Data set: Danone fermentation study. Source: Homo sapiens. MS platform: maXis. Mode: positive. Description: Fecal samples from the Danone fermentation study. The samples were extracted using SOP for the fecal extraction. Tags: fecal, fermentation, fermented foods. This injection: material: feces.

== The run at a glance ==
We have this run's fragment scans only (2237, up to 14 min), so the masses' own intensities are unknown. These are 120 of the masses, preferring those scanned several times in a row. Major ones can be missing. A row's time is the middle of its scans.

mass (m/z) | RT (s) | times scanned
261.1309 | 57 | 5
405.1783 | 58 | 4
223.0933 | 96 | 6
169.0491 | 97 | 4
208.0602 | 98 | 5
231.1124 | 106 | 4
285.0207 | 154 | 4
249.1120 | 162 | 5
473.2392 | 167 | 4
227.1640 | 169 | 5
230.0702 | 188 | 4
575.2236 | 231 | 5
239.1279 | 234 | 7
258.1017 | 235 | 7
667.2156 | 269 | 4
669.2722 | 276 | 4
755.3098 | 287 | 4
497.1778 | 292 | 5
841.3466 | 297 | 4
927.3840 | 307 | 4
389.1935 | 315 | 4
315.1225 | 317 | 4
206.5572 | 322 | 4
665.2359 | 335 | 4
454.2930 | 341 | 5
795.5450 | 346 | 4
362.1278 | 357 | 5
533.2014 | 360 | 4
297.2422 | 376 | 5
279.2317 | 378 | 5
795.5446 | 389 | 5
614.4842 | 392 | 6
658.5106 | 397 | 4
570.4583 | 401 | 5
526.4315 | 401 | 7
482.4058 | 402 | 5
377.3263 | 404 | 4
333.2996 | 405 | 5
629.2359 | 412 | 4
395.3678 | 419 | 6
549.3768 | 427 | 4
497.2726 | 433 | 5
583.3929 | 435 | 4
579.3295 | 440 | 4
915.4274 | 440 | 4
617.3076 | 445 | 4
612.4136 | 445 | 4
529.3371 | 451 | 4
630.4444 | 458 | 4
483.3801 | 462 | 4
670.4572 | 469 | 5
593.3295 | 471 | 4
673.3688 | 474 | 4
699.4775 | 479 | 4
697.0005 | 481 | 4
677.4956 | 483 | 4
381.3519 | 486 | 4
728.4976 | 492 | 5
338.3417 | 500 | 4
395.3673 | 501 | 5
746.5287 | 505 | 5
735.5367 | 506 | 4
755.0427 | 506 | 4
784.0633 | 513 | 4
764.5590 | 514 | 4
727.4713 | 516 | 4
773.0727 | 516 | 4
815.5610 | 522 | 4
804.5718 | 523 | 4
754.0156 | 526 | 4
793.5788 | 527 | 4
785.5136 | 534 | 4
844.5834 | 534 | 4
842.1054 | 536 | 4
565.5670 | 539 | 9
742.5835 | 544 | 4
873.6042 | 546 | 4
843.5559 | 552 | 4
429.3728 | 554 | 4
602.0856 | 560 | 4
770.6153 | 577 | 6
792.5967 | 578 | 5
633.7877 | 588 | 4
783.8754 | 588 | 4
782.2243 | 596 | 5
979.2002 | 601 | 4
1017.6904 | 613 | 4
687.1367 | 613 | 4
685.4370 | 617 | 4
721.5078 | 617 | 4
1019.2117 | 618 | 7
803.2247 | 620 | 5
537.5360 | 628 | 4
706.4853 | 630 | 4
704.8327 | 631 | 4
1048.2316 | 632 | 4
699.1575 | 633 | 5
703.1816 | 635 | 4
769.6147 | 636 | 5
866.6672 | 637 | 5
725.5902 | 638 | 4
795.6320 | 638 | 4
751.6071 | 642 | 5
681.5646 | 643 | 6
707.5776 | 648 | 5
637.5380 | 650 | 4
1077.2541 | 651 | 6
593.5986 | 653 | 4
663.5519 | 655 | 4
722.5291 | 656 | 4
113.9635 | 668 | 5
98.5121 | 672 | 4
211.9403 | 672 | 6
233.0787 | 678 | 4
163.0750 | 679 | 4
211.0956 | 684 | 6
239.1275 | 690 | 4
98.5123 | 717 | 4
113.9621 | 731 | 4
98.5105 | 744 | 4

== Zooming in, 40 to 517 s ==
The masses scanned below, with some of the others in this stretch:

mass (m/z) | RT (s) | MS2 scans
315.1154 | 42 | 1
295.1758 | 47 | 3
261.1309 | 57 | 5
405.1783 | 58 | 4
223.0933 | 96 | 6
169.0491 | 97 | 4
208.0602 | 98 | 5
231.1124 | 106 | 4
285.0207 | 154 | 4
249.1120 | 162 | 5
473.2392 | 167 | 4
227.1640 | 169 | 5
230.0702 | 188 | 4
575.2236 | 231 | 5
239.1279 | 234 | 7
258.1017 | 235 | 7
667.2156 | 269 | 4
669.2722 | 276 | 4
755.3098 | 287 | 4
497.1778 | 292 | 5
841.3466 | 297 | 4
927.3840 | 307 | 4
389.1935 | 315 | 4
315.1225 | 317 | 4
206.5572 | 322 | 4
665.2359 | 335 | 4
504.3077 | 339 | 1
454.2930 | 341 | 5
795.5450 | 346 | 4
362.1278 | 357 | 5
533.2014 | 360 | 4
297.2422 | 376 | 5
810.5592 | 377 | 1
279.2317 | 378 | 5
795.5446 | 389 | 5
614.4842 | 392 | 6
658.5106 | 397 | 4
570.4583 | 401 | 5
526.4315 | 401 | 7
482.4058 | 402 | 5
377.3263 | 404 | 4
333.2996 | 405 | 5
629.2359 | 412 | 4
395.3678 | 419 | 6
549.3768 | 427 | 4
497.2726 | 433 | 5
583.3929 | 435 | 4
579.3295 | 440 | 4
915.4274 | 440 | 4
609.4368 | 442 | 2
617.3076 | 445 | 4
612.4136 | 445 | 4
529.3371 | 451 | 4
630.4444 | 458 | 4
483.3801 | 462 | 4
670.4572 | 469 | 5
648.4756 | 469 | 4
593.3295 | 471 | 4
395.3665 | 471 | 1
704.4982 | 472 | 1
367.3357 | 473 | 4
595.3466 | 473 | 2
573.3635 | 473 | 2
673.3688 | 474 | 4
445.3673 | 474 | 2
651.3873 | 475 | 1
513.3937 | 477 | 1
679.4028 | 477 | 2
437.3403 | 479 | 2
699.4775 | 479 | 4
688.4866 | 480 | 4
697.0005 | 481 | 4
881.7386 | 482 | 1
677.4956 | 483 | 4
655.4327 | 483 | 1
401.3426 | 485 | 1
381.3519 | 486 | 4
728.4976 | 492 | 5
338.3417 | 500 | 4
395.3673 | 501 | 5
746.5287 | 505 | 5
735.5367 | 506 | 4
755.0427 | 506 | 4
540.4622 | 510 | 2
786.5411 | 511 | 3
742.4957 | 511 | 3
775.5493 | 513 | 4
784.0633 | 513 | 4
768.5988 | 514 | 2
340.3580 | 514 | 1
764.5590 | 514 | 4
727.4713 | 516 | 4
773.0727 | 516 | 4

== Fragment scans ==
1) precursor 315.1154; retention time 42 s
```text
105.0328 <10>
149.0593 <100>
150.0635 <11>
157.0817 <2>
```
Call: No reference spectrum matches. Formula candidates: C11H20N2NaO7+ 0.12.

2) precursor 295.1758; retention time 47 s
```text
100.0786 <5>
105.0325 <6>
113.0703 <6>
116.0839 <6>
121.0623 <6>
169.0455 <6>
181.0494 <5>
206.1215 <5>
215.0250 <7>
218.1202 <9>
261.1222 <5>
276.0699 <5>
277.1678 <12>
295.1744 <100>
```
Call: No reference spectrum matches. Formula: undetermined. By mass alone: 113.0703 C5H9N2O+.

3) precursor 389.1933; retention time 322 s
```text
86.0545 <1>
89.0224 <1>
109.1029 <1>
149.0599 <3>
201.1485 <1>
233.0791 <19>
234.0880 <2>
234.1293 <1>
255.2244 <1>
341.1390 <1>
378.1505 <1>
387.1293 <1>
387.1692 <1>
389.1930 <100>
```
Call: Assigned ions: 233.0791 C11H14NaO4+, 149.0599 C9H9O2+. Composition C20H30NaO6+; not identified further. (p = 0.92)

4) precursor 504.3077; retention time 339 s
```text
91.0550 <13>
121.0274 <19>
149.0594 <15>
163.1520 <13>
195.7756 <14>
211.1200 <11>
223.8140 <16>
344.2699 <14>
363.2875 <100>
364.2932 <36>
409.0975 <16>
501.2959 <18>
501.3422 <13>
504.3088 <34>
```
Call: Peaks explained: 363.2875 C23H39O3+, 149.0594 C9H9O2+, 121.0274 C7H5O2+, 91.0550 C7H7+. [M+H]+ of LPE 20:3, C25H46NO7P (rule-based lipid annotation).

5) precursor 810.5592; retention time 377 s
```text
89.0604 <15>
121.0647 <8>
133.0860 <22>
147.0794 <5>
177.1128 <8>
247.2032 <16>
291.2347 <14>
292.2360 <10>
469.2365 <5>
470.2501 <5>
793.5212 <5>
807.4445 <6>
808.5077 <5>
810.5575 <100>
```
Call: Assigned ions: 133.0860 C6H13O3+, 89.0604 C4H9O2+. Ion C41H80NO14+, likely [M+NH4]+ of C41H76O14; structure open.

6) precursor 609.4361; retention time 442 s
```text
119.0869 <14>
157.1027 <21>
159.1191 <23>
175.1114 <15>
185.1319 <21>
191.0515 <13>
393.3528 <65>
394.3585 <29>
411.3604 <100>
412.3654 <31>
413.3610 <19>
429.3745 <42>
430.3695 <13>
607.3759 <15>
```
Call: Assigned product ions: 429.3745 C29H49O2+, 411.3604 C29H47O+, 185.1319 C14H17+. Composition C35H61O8+; not identified further. (p = 0.98) Likely class: Steroids and steroid derivatives.

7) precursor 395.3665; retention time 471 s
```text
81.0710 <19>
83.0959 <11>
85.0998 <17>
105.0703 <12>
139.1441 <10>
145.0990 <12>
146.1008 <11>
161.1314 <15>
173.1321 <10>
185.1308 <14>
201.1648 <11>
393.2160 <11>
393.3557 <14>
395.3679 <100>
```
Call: Assigned ions: 161.1314 C12H17+, 105.0703 C8H9+. Ion formula probably C29H47+.

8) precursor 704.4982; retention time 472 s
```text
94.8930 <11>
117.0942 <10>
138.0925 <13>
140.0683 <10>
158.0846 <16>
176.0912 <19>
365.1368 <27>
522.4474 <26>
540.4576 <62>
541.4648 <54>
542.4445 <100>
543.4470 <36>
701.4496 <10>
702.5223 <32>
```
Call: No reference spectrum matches. Formula: undetermined. Mass differences fit C6H10O5 to 542.4445.

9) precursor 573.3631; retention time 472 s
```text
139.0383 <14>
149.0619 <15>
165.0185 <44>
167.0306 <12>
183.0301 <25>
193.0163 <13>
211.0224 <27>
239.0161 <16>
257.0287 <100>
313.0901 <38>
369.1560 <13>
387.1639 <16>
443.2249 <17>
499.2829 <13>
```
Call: Peaks explained: 257.0287 C10H9O8+, 165.0185 C8H5O4+. Ion C30H53O10+, likely [M+H]+ of C30H52O10; structure open. (p = 0.71)

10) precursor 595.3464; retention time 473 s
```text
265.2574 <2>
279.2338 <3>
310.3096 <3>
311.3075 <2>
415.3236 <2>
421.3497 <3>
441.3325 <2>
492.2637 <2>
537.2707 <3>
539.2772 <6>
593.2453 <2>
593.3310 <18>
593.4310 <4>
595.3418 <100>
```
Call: Appears at about the same time as scan 9, and together they fit one molecule, C30H52O10, as [M+H]+ there and [M+Na]+ here. So this ion is probably C30H52NaO10+.

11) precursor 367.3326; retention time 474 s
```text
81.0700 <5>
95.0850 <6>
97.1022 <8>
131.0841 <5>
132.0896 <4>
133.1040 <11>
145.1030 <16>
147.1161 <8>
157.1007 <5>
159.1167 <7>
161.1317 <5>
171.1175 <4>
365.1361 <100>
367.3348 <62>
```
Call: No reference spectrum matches. Formula: undetermined. By mass alone: 159.1167 C12H15+, 147.1161 C11H15+, 95.0850 C7H11+, 81.0700 C6H9+.

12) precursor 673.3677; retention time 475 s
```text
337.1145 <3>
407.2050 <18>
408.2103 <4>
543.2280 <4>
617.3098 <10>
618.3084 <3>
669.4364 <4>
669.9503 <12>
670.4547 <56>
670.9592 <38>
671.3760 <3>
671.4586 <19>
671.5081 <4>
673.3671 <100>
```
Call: Ion formula probably C39H54NaO8+. This ion alone may not settle the call.

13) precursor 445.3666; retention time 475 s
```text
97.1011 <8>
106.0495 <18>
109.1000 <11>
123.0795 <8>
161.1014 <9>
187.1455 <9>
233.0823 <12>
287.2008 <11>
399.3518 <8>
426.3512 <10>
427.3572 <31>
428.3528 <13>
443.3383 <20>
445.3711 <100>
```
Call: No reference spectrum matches. Formula: undetermined. Mass differences fit H2O to 427.3572. By mass alone: 106.0495 C3H8NO3+, 97.1011 C7H13+.

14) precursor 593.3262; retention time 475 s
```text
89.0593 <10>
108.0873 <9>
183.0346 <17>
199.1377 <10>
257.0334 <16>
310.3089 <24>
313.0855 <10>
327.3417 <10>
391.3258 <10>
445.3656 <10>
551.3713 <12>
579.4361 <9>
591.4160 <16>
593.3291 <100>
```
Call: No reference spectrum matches. Formula: undetermined. By mass alone: 89.0593 C4H9O2+. Commonly read as 89.0593 (polyethylene glycol unit), though other structures fit.

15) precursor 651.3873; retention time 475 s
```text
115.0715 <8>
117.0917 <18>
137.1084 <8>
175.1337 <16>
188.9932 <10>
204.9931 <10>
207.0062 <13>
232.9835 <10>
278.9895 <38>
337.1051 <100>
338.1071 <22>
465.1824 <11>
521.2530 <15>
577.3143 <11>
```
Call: Ion formula probably C39H55O8+. A better scan would help confirm this. (p = 0.79)

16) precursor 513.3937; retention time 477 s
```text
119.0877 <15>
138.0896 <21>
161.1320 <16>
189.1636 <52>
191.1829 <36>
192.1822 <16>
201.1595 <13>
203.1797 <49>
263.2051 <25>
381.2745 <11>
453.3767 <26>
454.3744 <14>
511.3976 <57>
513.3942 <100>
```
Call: Assigned ions: 203.1797 C15H23+, 189.1636 C14H21+, 161.1320 C12H17+. Composition C33H53O4+; not identified further.

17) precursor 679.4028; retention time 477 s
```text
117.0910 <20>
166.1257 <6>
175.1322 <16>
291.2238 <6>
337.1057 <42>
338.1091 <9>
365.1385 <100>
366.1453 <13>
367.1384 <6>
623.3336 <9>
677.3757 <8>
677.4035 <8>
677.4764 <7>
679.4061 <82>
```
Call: Ion formula probably C37H59O11+. A better scan would help confirm this. (p = 0.77)

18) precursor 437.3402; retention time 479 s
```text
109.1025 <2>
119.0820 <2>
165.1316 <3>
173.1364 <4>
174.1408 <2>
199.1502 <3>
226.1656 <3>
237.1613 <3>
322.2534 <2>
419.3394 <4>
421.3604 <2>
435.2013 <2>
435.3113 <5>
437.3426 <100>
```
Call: Ion formula probably C30H45O2+. A better scan would help confirm this.

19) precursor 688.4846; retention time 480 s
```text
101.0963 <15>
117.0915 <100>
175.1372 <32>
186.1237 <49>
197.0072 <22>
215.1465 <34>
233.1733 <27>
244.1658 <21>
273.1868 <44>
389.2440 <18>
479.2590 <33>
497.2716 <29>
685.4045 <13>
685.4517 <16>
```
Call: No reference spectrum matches. Formula: undetermined. By mass alone: 117.0915 C6H13O2+, 101.0963 C6H13O+.

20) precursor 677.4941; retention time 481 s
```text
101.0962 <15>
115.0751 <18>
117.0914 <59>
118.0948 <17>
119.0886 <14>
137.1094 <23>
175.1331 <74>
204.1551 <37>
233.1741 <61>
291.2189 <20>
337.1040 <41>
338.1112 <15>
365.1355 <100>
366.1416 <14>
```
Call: Ion formula probably C40H69O8+. A better scan would help confirm this.

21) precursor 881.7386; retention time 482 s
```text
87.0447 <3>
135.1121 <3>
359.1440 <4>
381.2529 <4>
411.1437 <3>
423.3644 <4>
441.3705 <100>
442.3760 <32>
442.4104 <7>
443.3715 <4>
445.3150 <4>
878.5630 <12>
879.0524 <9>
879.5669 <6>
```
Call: Ion formula probably C60H97O4+. A better scan would help confirm this. (p = 0.83)

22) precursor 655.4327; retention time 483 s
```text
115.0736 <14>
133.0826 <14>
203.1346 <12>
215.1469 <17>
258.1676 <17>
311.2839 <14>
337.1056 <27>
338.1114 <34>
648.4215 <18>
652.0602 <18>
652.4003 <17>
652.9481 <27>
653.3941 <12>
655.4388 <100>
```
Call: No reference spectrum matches. Formula: undetermined.

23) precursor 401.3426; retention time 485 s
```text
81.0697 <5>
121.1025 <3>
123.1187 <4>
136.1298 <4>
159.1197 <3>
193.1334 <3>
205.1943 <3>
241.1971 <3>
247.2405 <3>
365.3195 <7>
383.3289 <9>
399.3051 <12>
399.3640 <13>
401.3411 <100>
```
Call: Assigned product ions: 383.3289 C27H43O+, 365.3195 C27H41+, 81.0697 C6H9+. Ion formula probably C27H45O2+.

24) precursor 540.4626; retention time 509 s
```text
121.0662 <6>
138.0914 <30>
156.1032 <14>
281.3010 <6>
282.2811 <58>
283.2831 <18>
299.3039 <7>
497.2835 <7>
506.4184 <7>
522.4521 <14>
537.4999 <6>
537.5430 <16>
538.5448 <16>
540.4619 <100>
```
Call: Peaks explained: 522.4521 C32H60NO4+, 506.4184 C31H56NO4+, 138.0914 C8H12NO+. Ion formula probably C32H62NO5+.

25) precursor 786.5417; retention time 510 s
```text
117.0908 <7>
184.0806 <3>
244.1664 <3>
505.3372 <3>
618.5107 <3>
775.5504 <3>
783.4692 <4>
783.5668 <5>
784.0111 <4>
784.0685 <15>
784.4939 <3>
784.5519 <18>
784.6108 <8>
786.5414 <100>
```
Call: Ion formula probably C46H77NO7P+. A better scan would help confirm this.

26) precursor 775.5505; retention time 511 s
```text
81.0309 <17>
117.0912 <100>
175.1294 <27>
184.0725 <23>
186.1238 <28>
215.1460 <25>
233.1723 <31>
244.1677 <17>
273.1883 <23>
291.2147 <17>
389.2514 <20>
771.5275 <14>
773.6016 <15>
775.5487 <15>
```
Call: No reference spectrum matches. Formula: undetermined. By mass alone: 117.0912 C6H13O2+.

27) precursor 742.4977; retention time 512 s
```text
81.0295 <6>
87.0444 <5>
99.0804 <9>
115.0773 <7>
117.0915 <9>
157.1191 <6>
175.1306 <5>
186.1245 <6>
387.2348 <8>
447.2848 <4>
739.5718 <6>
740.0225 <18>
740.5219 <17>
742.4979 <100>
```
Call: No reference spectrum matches. Formula: undetermined. By mass alone: 117.0915 C6H13O2+, 87.0444 C4H7O2+.

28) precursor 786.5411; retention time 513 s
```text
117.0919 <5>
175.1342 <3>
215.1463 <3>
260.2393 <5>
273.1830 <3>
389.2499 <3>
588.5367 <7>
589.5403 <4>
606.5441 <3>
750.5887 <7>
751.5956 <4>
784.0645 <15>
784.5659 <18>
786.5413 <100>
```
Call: Ion formula probably C46H77NO7P+. A better scan would help confirm this.

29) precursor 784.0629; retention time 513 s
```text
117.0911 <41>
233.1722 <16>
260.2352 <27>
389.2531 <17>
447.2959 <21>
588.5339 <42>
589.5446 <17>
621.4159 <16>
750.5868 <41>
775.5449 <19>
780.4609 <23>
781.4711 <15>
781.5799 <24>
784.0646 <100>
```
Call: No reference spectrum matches. Formula: undetermined. By mass alone: 117.0911 C6H13O2+.

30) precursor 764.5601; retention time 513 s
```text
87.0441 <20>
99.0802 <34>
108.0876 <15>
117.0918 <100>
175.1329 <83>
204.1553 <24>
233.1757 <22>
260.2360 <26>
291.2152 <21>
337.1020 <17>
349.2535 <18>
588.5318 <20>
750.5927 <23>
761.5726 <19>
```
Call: A weak lead: PC 36:4, C44H80NO8P, [M+H-H2O]+. A better scan would help confirm this. (p = 0.67)

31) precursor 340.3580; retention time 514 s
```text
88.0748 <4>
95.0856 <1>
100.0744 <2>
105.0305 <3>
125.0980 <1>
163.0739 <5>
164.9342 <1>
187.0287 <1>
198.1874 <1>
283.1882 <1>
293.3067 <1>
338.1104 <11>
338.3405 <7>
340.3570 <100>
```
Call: Assigned ions: 95.0856 C7H11+, 88.0748 C4H10NO+. Ion formula probably C22H46NO+.

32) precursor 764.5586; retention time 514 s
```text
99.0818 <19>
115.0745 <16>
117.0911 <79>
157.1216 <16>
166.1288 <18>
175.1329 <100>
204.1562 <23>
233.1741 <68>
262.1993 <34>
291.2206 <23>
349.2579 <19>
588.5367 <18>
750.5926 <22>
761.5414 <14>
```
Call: A weak lead: PC 36:4, C44H80NO8P, [M+H-H2O]+. A better scan would help confirm this. (p = 0.68)

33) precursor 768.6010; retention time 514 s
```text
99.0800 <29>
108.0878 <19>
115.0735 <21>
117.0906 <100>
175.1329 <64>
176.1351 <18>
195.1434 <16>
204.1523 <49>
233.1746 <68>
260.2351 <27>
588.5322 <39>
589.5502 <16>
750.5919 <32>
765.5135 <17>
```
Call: A weak lead: HexCer 38:3;O3, C44H81NO9, [M+H]+. A better scan would help confirm this. (p = 0.73)

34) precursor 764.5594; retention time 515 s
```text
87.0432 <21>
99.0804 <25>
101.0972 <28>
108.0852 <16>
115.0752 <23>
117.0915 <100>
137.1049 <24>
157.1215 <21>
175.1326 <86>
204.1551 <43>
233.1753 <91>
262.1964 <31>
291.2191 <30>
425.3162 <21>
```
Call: A weak lead: PC 36:4, C44H80NO8P, [M+H-H2O]+. A better scan would help confirm this. (p = 0.68)

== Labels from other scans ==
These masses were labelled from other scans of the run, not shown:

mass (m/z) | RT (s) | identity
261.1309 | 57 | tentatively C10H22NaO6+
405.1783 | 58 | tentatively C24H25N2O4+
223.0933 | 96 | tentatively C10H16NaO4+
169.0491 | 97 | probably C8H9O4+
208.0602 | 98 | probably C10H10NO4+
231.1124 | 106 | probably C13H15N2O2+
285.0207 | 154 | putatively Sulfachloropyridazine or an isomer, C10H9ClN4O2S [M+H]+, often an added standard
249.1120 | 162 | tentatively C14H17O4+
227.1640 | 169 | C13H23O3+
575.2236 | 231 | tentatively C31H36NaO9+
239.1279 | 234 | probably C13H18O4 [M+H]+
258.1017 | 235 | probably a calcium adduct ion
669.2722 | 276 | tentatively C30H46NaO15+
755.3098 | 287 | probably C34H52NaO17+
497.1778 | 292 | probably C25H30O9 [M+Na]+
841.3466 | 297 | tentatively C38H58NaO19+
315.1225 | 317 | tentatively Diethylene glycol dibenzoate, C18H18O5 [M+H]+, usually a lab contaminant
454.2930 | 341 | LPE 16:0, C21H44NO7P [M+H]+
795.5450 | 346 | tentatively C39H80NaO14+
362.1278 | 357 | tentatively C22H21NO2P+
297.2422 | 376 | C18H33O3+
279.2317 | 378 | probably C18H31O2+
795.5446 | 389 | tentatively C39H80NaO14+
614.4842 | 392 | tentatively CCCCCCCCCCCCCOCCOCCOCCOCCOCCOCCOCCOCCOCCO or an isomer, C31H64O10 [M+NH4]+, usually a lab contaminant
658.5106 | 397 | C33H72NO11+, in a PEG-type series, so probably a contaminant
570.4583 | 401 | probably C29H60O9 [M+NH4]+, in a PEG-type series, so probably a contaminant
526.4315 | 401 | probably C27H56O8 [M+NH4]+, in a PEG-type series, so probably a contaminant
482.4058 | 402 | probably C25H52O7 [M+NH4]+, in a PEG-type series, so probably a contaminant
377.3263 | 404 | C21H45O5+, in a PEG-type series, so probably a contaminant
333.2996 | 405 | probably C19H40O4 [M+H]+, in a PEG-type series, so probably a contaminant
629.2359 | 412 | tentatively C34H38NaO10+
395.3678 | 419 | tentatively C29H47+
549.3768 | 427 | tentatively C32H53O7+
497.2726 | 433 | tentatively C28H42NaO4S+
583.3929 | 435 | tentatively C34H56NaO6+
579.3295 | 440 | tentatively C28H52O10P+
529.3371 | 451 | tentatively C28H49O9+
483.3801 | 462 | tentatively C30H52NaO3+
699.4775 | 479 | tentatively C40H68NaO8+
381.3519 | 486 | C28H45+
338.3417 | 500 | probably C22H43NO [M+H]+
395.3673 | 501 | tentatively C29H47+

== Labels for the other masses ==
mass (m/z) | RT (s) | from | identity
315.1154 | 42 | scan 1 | not assigned
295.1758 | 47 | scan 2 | not assigned
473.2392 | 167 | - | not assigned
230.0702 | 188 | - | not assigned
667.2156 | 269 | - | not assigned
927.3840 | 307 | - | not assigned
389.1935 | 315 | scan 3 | C20H30NaO6+
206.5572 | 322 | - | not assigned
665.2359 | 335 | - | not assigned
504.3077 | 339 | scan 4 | LPE 20:3, C25H46NO7P [M+H]+
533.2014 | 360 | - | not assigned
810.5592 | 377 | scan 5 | probably C41H76O14 [M+NH4]+
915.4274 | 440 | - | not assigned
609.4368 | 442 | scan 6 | C35H61O8+
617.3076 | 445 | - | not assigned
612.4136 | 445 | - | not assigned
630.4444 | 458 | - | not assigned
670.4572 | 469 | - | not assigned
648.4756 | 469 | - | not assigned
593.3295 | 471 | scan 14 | not assigned
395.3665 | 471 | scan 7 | tentatively C29H47+
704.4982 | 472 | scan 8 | not assigned
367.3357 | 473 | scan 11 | not assigned
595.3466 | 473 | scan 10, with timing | probably [M+Na]+ of the molecule that gives 573.3635 (C30H52O10)
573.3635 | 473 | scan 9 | probably C30H52O10 [M+H]+
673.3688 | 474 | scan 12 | tentatively C39H54NaO8+
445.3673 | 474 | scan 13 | not assigned
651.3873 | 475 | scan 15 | tentatively C39H55O8+
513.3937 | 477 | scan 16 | probably C33H53O4+
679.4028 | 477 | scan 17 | tentatively C37H59O11+
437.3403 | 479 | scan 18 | tentatively C30H45O2+
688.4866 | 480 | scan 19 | not assigned
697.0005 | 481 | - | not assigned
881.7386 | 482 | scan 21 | tentatively C60H97O4+
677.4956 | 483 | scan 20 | tentatively C40H69O8+
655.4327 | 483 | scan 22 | not assigned
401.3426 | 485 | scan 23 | tentatively C27H45O2+
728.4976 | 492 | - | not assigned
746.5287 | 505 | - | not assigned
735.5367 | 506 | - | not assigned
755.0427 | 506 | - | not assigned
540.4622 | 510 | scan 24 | tentatively C32H62NO5+
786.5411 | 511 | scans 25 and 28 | tentatively C46H77NO7P+
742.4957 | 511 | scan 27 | not assigned
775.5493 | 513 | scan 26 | not assigned
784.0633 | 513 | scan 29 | not assigned
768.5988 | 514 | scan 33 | tentatively HexCer 38:3;O3, C44H81NO9 [M+H]+
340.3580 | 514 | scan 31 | tentatively C22H46NO+
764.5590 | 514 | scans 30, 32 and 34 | tentatively PC 36:4, C44H80NO8P [M+H-H2O]+
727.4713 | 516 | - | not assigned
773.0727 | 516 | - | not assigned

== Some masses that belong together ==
- At 473 s, 2 masses probably come from one molecule, C30H52O10: 573.3635 [M+H]+ and 595.3466 [M+Na]+.